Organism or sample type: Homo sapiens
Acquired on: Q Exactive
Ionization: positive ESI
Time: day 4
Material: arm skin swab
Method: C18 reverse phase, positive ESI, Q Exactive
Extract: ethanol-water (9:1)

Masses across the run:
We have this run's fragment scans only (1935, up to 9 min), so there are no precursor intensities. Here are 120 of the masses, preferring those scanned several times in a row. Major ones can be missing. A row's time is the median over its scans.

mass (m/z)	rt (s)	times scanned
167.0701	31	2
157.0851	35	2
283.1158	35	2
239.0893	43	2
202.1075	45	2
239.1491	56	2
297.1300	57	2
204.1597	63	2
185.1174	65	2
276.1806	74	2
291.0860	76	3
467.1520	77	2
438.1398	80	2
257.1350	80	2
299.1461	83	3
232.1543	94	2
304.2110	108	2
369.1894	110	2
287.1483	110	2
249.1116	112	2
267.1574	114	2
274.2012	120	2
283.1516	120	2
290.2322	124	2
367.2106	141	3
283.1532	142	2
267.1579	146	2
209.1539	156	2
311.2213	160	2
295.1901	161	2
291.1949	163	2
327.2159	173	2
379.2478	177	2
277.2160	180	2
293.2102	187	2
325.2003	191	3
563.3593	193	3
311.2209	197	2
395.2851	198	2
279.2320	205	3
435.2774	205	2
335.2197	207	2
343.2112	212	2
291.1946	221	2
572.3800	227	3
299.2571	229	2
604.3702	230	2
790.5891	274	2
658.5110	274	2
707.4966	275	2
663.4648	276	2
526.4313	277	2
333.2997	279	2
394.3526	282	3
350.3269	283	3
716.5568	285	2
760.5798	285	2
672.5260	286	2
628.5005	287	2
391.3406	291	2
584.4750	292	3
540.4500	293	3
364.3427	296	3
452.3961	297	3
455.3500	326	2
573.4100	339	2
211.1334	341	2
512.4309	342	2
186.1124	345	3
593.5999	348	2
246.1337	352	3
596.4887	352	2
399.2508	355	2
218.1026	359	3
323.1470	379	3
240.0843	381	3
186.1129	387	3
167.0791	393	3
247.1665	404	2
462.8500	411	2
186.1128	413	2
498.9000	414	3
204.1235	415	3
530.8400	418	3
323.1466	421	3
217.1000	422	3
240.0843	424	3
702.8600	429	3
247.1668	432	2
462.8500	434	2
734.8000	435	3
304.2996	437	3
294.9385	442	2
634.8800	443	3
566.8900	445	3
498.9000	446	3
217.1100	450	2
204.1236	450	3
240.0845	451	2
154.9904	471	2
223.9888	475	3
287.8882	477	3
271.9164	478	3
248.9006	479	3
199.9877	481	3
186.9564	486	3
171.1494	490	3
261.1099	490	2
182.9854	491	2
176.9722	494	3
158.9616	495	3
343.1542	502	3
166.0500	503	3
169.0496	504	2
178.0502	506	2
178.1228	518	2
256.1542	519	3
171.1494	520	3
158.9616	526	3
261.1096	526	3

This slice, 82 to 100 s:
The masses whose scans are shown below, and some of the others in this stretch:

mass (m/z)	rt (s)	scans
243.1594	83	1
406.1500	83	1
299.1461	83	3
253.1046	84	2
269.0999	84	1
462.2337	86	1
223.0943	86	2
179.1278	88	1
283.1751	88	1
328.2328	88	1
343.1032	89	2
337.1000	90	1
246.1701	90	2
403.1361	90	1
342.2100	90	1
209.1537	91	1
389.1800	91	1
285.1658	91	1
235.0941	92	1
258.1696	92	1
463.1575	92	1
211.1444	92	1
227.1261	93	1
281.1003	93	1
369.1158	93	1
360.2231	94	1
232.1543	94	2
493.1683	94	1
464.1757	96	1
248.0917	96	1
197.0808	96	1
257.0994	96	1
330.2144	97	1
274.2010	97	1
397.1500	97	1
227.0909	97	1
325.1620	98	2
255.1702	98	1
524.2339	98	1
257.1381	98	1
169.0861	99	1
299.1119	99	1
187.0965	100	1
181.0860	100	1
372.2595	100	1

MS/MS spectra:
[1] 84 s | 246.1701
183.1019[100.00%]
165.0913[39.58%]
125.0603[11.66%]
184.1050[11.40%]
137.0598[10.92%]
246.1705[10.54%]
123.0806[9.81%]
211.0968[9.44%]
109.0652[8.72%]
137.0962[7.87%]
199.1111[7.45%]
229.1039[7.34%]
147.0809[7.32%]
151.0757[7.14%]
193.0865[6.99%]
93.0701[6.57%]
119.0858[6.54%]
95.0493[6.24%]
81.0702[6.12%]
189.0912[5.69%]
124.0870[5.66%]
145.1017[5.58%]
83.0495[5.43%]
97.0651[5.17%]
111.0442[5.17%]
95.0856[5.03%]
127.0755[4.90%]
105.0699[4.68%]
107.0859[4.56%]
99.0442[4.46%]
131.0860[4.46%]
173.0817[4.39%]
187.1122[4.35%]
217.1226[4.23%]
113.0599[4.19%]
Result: Tentative composition C12H24NO4+.
Peaks: m/z 246.1705 precursor; m/z 183.1019 C10H15O3+; m/z 173.0817 C8H13O4+; m/z 165.0913 C10H13O2+; m/z 151.0757 C9H11O2+; m/z 147.0809 C10H11O+; m/z 145.1017 C11H13+; m/z 137.0962 C9H13O+; m/z 131.0860 C10H11+; m/z 127.0755 C7H11O2+; m/z 125.0603 C7H9O2+; m/z 119.0858 C9H11+; m/z 113.0599 C6H9O2+; m/z 111.0442 C6H7O2+; m/z 109.0652 C7H9O+; m/z 107.0859 C8H11+; m/z 105.0699 C8H9+; m/z 99.0442 C5H7O2+; m/z 97.0651 C6H9O+; m/z 95.0856 C7H11+; m/z 95.0493 C6H7O+; m/z 93.0701 C7H9+; m/z 83.0495 C5H7O+; m/z 81.0702 C6H9+

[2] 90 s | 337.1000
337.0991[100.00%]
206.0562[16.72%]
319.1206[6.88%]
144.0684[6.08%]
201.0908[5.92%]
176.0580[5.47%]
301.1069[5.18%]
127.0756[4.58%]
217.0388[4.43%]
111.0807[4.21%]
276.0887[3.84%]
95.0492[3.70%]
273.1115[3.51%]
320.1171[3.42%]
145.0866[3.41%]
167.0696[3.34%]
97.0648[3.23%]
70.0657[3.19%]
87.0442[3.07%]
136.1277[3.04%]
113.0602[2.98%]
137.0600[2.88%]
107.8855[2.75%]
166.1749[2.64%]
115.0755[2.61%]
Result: Fragments with one fitting formula: 145.0866 C7H13O3+, 113.0602 C6H9O2+, 87.0442 C4H7O2+, 70.0657 C4H8N+.

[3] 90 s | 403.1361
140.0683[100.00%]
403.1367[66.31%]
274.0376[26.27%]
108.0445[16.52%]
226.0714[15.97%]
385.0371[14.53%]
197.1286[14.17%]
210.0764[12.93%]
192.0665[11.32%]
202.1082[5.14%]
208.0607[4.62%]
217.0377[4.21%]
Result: Tentative composition C19H24NaO8+. This ion alone may not settle the call. Some main peaks are unassigned, so the spectrum may be mixed.

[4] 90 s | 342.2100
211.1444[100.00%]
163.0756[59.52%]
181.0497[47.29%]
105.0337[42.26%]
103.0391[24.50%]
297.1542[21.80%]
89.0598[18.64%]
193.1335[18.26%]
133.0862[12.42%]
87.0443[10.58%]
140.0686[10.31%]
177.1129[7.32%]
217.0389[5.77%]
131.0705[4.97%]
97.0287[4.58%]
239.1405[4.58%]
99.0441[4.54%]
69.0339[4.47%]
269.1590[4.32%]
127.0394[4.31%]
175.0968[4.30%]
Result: Tentative composition C14H32NO8+. This scan alone may not settle the call.
Peaks: m/z 297.1542 C12H25O8+; m/z 269.1590 C11H25O7+; m/z 181.0497 C9H9O4+; m/z 177.1129 C8H17O4+; m/z 175.0968 C8H15O4+; m/z 163.0756 C10H11O2+; m/z 133.0862 C6H13O3+; m/z 131.0705 C6H11O3+; m/z 127.0394 C6H7O3+; m/z 105.0337 C7H5O+; m/z 103.0391 C4H7O3+; m/z 99.0441 C5H7O2+; m/z 97.0287 C5H5O2+; m/z 89.0598 C4H9O2+; m/z 87.0443 C4H7O2+; m/z 69.0339 C4H5O+

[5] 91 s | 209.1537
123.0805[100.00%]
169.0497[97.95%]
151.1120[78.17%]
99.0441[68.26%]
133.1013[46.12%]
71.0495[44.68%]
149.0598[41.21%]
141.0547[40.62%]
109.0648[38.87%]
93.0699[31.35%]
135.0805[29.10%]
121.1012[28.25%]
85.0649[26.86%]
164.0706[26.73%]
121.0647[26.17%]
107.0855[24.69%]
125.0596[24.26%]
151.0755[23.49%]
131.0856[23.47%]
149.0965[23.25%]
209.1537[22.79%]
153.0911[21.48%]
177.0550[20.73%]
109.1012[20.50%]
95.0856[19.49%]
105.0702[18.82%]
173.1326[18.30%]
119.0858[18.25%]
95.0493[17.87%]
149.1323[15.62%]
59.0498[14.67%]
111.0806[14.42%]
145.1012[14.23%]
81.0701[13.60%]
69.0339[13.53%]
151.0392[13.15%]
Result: C13H21O2+; most likely C13H20O2 as [M+H]+. No structure assigned.
Chance of each structure for C13H20O2 [M+H]+: CC(=O)C=CC12OC1(C)CCCC2(C)C: 0.12; 3,5,5-trimethyl-4-(3-oxobutyl)cyclohex-2-en-1-one, CC(=O)CCC1C(C)=CC(=O)CC1(C)C: 0.09; not listed: 0.79
Peaks: m/z 209.1537 precursor; m/z 173.1326 C13H17+; m/z 153.0911 C9H13O2+; m/z 151.1120 C10H15O+; m/z 151.0755 C9H11O2+; m/z 149.1323 C11H17+; m/z 149.0965 C10H13O+; m/z 145.1012 C11H13+; m/z 135.0805 C9H11O+; m/z 133.1013 C10H13+; m/z 131.0856 C10H11+; m/z 125.0596 C7H9O2+; m/z 121.0647 C8H9O+; m/z 119.0858 C9H11+; m/z 111.0806 C7H11O+; m/z 109.1012 C8H13+; m/z 109.0648 C7H9O+; m/z 107.0855 C8H11+; m/z 105.0702 C8H9+; m/z 99.0441 C5H7O2+; m/z 95.0856 C7H11+; m/z 95.0493 C6H7O+; m/z 93.0699 C7H9+; m/z 85.0649 C5H9O+; m/z 81.0701 C6H9+; m/z 71.0495 C4H7O+; m/z 69.0339 C4H5O+; m/z 59.0498 C3H7O+

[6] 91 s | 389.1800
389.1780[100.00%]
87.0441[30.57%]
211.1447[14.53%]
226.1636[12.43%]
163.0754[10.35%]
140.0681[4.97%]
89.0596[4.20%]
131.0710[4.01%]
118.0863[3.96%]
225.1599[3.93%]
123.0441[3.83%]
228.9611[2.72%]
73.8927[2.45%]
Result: Fragments with one fitting formula: 131.0710 C6H11O3+, 118.0863 C5H12NO2+, 89.0596 C4H9O2+, 87.0441 C4H7O2+.

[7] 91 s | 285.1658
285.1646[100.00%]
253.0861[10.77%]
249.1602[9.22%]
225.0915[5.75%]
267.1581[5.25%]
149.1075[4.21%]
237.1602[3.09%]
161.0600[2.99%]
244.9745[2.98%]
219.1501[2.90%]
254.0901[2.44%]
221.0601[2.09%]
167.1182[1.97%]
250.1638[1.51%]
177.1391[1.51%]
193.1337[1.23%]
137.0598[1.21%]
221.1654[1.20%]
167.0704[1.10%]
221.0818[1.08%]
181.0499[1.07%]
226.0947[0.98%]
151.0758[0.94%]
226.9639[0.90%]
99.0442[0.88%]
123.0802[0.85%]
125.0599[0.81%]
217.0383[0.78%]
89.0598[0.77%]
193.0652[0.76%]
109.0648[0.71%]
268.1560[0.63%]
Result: Fragments with one fitting formula: 89.0598 C4H9O2+.

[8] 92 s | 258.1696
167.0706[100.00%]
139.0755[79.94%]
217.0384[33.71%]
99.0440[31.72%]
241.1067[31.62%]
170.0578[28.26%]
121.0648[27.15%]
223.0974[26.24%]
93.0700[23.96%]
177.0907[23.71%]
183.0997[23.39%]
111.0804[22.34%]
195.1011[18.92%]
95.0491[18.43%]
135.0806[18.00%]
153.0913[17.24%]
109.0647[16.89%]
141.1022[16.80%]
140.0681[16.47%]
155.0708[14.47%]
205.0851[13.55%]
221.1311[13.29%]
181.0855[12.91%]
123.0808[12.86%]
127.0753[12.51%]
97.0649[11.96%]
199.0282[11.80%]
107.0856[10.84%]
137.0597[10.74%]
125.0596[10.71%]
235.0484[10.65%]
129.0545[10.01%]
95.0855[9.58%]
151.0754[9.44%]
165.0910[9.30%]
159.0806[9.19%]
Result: C13H24NO4+; most likely C13H20O4 as [M+NH4]+. No structure assigned.
Peaks: m/z 195.1011 C11H15O3+; m/z 181.0855 C10H13O3+; m/z 177.0907 C11H13O2+; m/z 170.0578 C8H10O4+•; m/z 165.0910 C10H13O2+; m/z 159.0806 C11H11O+; m/z 155.0708 C8H11O3+; m/z 153.0913 C9H13O2+; m/z 139.0755 C8H11O2+; m/z 137.0597 C8H9O2+; m/z 135.0806 C9H11O+; m/z 129.0545 C6H9O3+; m/z 127.0753 C7H11O2+; m/z 125.0596 C7H9O2+; m/z 121.0648 C8H9O+; m/z 111.0804 C7H11O+; m/z 109.0647 C7H9O+; m/z 107.0856 C8H11+; m/z 99.0440 C5H7O2+; m/z 97.0649 C6H9O+; m/z 95.0855 C7H11+; m/z 95.0491 C6H7O+; m/z 93.0700 C7H9+

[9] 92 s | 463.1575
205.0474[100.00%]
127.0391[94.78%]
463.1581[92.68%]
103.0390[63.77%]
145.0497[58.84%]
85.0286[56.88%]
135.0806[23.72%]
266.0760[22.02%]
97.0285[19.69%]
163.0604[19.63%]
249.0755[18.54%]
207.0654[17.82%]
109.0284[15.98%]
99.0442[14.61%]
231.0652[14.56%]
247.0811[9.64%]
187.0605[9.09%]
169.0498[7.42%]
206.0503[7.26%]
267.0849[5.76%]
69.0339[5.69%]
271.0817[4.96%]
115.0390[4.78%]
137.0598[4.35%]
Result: [M+Na]+ of C21H28O10; best candidate, uncertain: COc1cc(C(O)C(CO)Oc2c(OC)cc(C(O)C(O)CO)cc2OC)ccc1O. This scan alone may not settle the call.
Chance of each structure for C21H28O10 [M+Na]+: COc1cc(C(O)C(CO)Oc2c(OC)cc(C(O)C(O)CO)cc2OC)ccc1O: 0.54; not listed: 0.46
Peaks: m/z 463.1581 precursor; m/z 271.0817 C12H15O7+; m/z 266.0760 C11H15NaO6+•; m/z 249.0755 C13H13O5+; m/z 247.0811 C10H15O7+; m/z 231.0652 C13H11O4+; m/z 207.0654 C11H11O4+; m/z 205.0474 C9H10NaO4+; m/z 187.0605 C8H11O5+; m/z 169.0498 C8H9O4+; m/z 163.0604 C6H11O5+; m/z 145.0497 C6H9O4+; m/z 137.0598 C8H9O2+; m/z 135.0806 C9H11O+; m/z 127.0391 C6H7O3+; m/z 115.0390 C5H7O3+; m/z 109.0284 C6H5O2+; m/z 103.0390 C4H7O3+; m/z 99.0442 C5H7O2+; m/z 97.0285 C5H5O2+; m/z 85.0286 C4H5O2+; m/z 69.0339 C4H5O+

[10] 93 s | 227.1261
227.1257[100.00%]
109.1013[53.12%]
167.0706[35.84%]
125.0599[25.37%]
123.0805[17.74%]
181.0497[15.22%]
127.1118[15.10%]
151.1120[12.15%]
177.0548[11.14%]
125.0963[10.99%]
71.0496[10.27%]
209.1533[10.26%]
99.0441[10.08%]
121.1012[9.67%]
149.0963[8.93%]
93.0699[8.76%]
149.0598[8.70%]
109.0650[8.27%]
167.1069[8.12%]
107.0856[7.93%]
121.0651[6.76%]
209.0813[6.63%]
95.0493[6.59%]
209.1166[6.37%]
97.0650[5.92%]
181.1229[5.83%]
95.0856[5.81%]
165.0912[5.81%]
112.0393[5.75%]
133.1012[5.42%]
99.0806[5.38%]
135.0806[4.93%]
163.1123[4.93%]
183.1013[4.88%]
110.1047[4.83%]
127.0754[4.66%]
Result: Precursor loses H2O to 209.1166. Fragments with one fitting formula: 133.1012 C10H13+, 109.1013 C8H13+, 107.0856 C8H11+, 95.0856 C7H11+, 93.0699 C7H9+.

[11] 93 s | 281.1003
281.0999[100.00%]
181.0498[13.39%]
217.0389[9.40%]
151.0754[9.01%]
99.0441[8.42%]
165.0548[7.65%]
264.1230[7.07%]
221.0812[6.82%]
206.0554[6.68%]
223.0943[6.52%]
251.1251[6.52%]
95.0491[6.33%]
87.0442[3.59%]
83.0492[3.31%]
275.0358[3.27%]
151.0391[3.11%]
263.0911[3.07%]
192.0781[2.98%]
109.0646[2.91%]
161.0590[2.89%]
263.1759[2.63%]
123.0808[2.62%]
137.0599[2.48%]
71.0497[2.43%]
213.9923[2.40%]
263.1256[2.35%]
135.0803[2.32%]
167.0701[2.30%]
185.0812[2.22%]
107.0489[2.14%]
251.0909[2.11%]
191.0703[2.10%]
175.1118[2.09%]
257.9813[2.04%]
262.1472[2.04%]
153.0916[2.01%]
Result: Tentative composition C12H18NaO6+. This ion alone may not settle the call.
Peaks: m/z 281.0999 precursor; m/z 263.0911 C12H16NaO5+; m/z 251.0909 C11H16NaO5+; m/z 223.0943 C10H16NaO4+; m/z 221.0812 C12H13O4+; m/z 206.0554 C9H11NaO4+•; m/z 192.0781 C11H12O3+•; m/z 191.0703 C11H11O3+; m/z 185.0812 C9H13O4+; m/z 181.0498 C9H9O4+; m/z 167.0701 C9H11O3+; m/z 165.0548 C9H9O3+; m/z 161.0590 C10H9O2+; m/z 153.0916 C9H13O2+; m/z 151.0754 C9H11O2+; m/z 151.0391 C8H7O3+; m/z 137.0599 C8H9O2+; m/z 135.0803 C9H11O+; m/z 109.0646 C7H9O+; m/z 107.0489 C7H7O+; m/z 99.0441 C5H7O2+; m/z 95.0491 C6H7O+; m/z 87.0442 C4H7O2+; m/z 83.0492 C5H7O+; m/z 71.0497 C4H7O+

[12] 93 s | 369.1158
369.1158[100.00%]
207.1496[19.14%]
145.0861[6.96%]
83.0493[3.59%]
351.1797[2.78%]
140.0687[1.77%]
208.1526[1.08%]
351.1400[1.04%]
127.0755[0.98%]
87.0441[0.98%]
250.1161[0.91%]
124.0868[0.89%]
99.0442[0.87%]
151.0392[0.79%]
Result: Tentative composition C15H22NaO9+. This scan alone may not settle the call.

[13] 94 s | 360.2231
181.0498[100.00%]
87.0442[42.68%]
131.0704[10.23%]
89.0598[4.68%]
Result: Tentative composition C14H34NO9+. This ion alone may not settle the call.
Peaks: m/z 181.0498 C9H9O4+; m/z 131.0704 C6H11O3+; m/z 89.0598 C4H9O2+; m/z 87.0442 C4H7O2+

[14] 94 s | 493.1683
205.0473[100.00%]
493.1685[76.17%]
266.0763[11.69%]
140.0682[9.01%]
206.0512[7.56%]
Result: C22H30NaO11+; most likely C22H30O11 as [M+Na]+. No structure assigned. This scan alone may not settle the call.
Chance of each structure for C22H30O11 [M+Na]+: COc1cc(C(O)C(CO)Oc2c(OC)cc(C(O)C(O)CO)cc2OC)cc(OC)c1O (in silico): 0.15; not listed: 0.85
Peaks: m/z 493.1685 precursor; m/z 266.0763 C11H15NaO6+•; m/z 205.0473 C9H10NaO4+

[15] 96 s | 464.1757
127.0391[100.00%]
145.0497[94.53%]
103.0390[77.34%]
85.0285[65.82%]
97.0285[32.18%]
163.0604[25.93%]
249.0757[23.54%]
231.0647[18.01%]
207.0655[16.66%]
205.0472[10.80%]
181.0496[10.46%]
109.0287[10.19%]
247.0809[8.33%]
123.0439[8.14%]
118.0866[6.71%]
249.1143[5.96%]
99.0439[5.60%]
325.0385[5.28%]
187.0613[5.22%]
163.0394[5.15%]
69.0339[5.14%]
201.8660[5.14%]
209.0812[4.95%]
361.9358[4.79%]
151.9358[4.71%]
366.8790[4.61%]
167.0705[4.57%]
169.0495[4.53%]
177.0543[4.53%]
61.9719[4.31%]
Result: Tentatively COc1cc(OC2OC(COC(=O)CC(C)(O)CC(=O)O)C(O)C(O)C2O)ccc1O or a related isomer (C19H26O12, [M+NH4]+).
Chance of each structure for C19H26O12 [M+NH4]+: COc1cc(OC2OC(COC(=O)CC(C)(O)CC(=O)O)C(O)C(O)C2O)ccc1O: 0.28; not listed: 0.72
Peaks: m/z 325.0385 C10H13O12+; m/z 249.0757 C13H13O5+; m/z 247.0809 C10H15O7+; m/z 231.0647 C13H11O4+; m/z 209.0812 C11H13O4+; m/z 207.0655 C11H11O4+; m/z 187.0613 C8H11O5+; m/z 181.0496 C9H9O4+; m/z 177.0543 C10H9O3+; m/z 169.0495 C8H9O4+; m/z 167.0705 C9H11O3+; m/z 163.0604 C6H11O5+; m/z 163.0394 C9H7O3+; m/z 145.0497 C6H9O4+; m/z 127.0391 C6H7O3+; m/z 123.0439 C7H7O2+; m/z 109.0287 C6H5O2+; m/z 103.0390 C4H7O3+; m/z 99.0439 C5H7O2+; m/z 97.0285 C5H5O2+; m/z 85.0285 C4H5O2+; m/z 69.0339 C4H5O+

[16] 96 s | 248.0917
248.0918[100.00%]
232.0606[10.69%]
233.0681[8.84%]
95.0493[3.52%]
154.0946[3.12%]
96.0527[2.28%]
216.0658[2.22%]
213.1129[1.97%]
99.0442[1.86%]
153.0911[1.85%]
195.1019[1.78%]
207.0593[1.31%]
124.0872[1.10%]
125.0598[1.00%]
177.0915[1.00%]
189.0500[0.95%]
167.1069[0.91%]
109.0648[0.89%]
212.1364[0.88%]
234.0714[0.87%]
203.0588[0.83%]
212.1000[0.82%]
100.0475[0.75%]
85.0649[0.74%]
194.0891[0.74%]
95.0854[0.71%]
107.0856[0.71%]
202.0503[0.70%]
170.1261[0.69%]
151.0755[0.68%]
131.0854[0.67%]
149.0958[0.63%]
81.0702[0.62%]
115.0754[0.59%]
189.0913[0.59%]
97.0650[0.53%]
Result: C13H14NO4+; most likely C13H13NO4 as [M+H]+. No structure assigned.
Peaks: m/z 248.0918 precursor; m/z 233.0681 C12H11NO4+•; m/z 232.0606 C12H10NO4+; m/z 216.0658 C12H10NO3+; m/z 202.0503 C11H8NO3+; m/z 189.0913 C12H13O2+; m/z 177.0915 C11H13O2+; m/z 151.0755 C9H11O2+; m/z 149.0958 C10H13O+; m/z 131.0854 C10H11+; m/z 125.0598 C7H9O2+; m/z 109.0648 C7H9O+; m/z 107.0856 C8H11+; m/z 99.0442 C5H7O2+; m/z 97.0650 C6H9O+; m/z 95.0854 C7H11+; m/z 95.0493 C6H7O+; m/z 85.0649 C5H9O+; m/z 81.0702 C6H9+

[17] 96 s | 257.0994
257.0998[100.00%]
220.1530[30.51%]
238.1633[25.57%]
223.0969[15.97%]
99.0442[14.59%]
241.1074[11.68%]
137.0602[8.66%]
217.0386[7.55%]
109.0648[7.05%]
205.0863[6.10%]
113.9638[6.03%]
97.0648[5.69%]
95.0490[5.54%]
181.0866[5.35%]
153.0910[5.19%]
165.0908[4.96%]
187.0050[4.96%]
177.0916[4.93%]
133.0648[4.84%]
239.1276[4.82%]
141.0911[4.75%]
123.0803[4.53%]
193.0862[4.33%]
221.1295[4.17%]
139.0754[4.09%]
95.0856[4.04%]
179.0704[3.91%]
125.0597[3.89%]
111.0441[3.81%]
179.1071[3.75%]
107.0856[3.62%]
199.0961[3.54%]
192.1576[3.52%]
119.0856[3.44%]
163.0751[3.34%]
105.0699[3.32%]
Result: Fragments with one fitting formula: 119.0856 C9H11+, 107.0856 C8H11+, 105.0699 C8H9+, 95.0856 C7H11+.

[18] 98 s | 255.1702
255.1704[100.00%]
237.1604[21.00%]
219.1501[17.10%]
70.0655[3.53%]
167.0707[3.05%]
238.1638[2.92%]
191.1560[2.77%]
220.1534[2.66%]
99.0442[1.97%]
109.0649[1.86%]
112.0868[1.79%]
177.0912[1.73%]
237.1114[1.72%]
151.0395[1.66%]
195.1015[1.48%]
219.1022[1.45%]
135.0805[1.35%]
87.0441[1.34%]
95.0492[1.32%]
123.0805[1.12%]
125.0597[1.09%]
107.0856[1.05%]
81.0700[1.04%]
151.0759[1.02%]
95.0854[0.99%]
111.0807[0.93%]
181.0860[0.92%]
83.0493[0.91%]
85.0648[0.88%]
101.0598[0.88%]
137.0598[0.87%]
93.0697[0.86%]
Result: The ion is C13H23N2O3+.
Peaks: m/z 255.1704 precursor; m/z 237.1604 C13H21N2O2+; m/z 219.1501 C13H19N2O+; m/z 195.1015 C11H15O3+; m/z 181.0860 C10H13O3+; m/z 177.0912 C11H13O2+; m/z 167.0707 C9H11O3+; m/z 151.0759 C9H11O2+; m/z 137.0598 C8H9O2+; m/z 135.0805 C9H11O+; m/z 125.0597 C7H9O2+; m/z 111.0807 C7H11O+; m/z 109.0649 C7H9O+; m/z 107.0856 C8H11+; m/z 101.0598 C5H9O2+; m/z 99.0442 C5H7O2+; m/z 95.0854 C7H11+; m/z 95.0492 C6H7O+; m/z 93.0697 C7H9+; m/z 87.0441 C4H7O2+; m/z 85.0648 C5H9O+; m/z 83.0493 C5H7O+; m/z 81.0700 C6H9+; m/z 70.0655 C4H8N+

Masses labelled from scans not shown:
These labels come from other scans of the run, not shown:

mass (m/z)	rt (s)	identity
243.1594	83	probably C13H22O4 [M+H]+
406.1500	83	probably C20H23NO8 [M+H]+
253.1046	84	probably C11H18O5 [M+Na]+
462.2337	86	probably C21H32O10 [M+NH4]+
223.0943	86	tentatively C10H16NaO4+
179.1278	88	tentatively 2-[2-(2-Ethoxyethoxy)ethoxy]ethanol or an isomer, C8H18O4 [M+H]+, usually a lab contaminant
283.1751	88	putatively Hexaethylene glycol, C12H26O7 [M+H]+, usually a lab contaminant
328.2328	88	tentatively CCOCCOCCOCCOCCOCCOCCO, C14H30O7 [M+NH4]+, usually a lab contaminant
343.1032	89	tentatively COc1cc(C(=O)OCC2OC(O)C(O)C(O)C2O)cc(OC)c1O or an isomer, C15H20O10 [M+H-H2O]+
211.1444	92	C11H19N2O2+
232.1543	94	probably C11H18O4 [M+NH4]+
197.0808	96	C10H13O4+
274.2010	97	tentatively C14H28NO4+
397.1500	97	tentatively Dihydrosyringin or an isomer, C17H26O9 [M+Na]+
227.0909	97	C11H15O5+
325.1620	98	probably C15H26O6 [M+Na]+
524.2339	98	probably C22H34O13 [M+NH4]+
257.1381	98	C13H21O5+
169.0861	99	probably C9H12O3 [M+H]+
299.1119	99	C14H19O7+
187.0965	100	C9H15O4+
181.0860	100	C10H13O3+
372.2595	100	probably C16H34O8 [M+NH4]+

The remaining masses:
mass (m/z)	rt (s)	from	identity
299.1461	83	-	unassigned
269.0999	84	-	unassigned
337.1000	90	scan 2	unassigned
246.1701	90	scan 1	tentatively C12H24NO4+
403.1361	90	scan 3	tentatively C19H24NaO8+ (the spectrum may be mixed)
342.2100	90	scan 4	tentatively C14H32NO8+
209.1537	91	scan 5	probably C13H20O2 [M+H]+
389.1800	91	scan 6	unassigned
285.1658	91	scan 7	unassigned
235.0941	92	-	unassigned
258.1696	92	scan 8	probably C13H20O4 [M+NH4]+
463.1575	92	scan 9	tentatively COc1cc(C(O)C(CO)Oc2c(OC)cc(C(O)C(O)CO)cc2OC)ccc1O, C21H28O10 [M+Na]+
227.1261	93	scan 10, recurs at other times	unassigned (perhaps background, or a peak's tail)
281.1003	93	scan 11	tentatively C12H18NaO6+
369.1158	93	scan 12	tentatively C15H22NaO9+
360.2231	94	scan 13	tentatively C14H34NO9+, in a PEG-type series, so probably a contaminant
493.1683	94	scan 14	probably C22H30O11 [M+Na]+
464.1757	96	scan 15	tentatively COc1cc(OC2OC(COC(=O)CC(C)(O)CC(=O)O)C(O)C(O)C2O)ccc1O or an isomer, C19H26O12 [M+NH4]+
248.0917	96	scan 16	probably C13H13NO4 [M+H]+
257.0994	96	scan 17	unassigned
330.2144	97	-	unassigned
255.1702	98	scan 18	C13H23N2O3+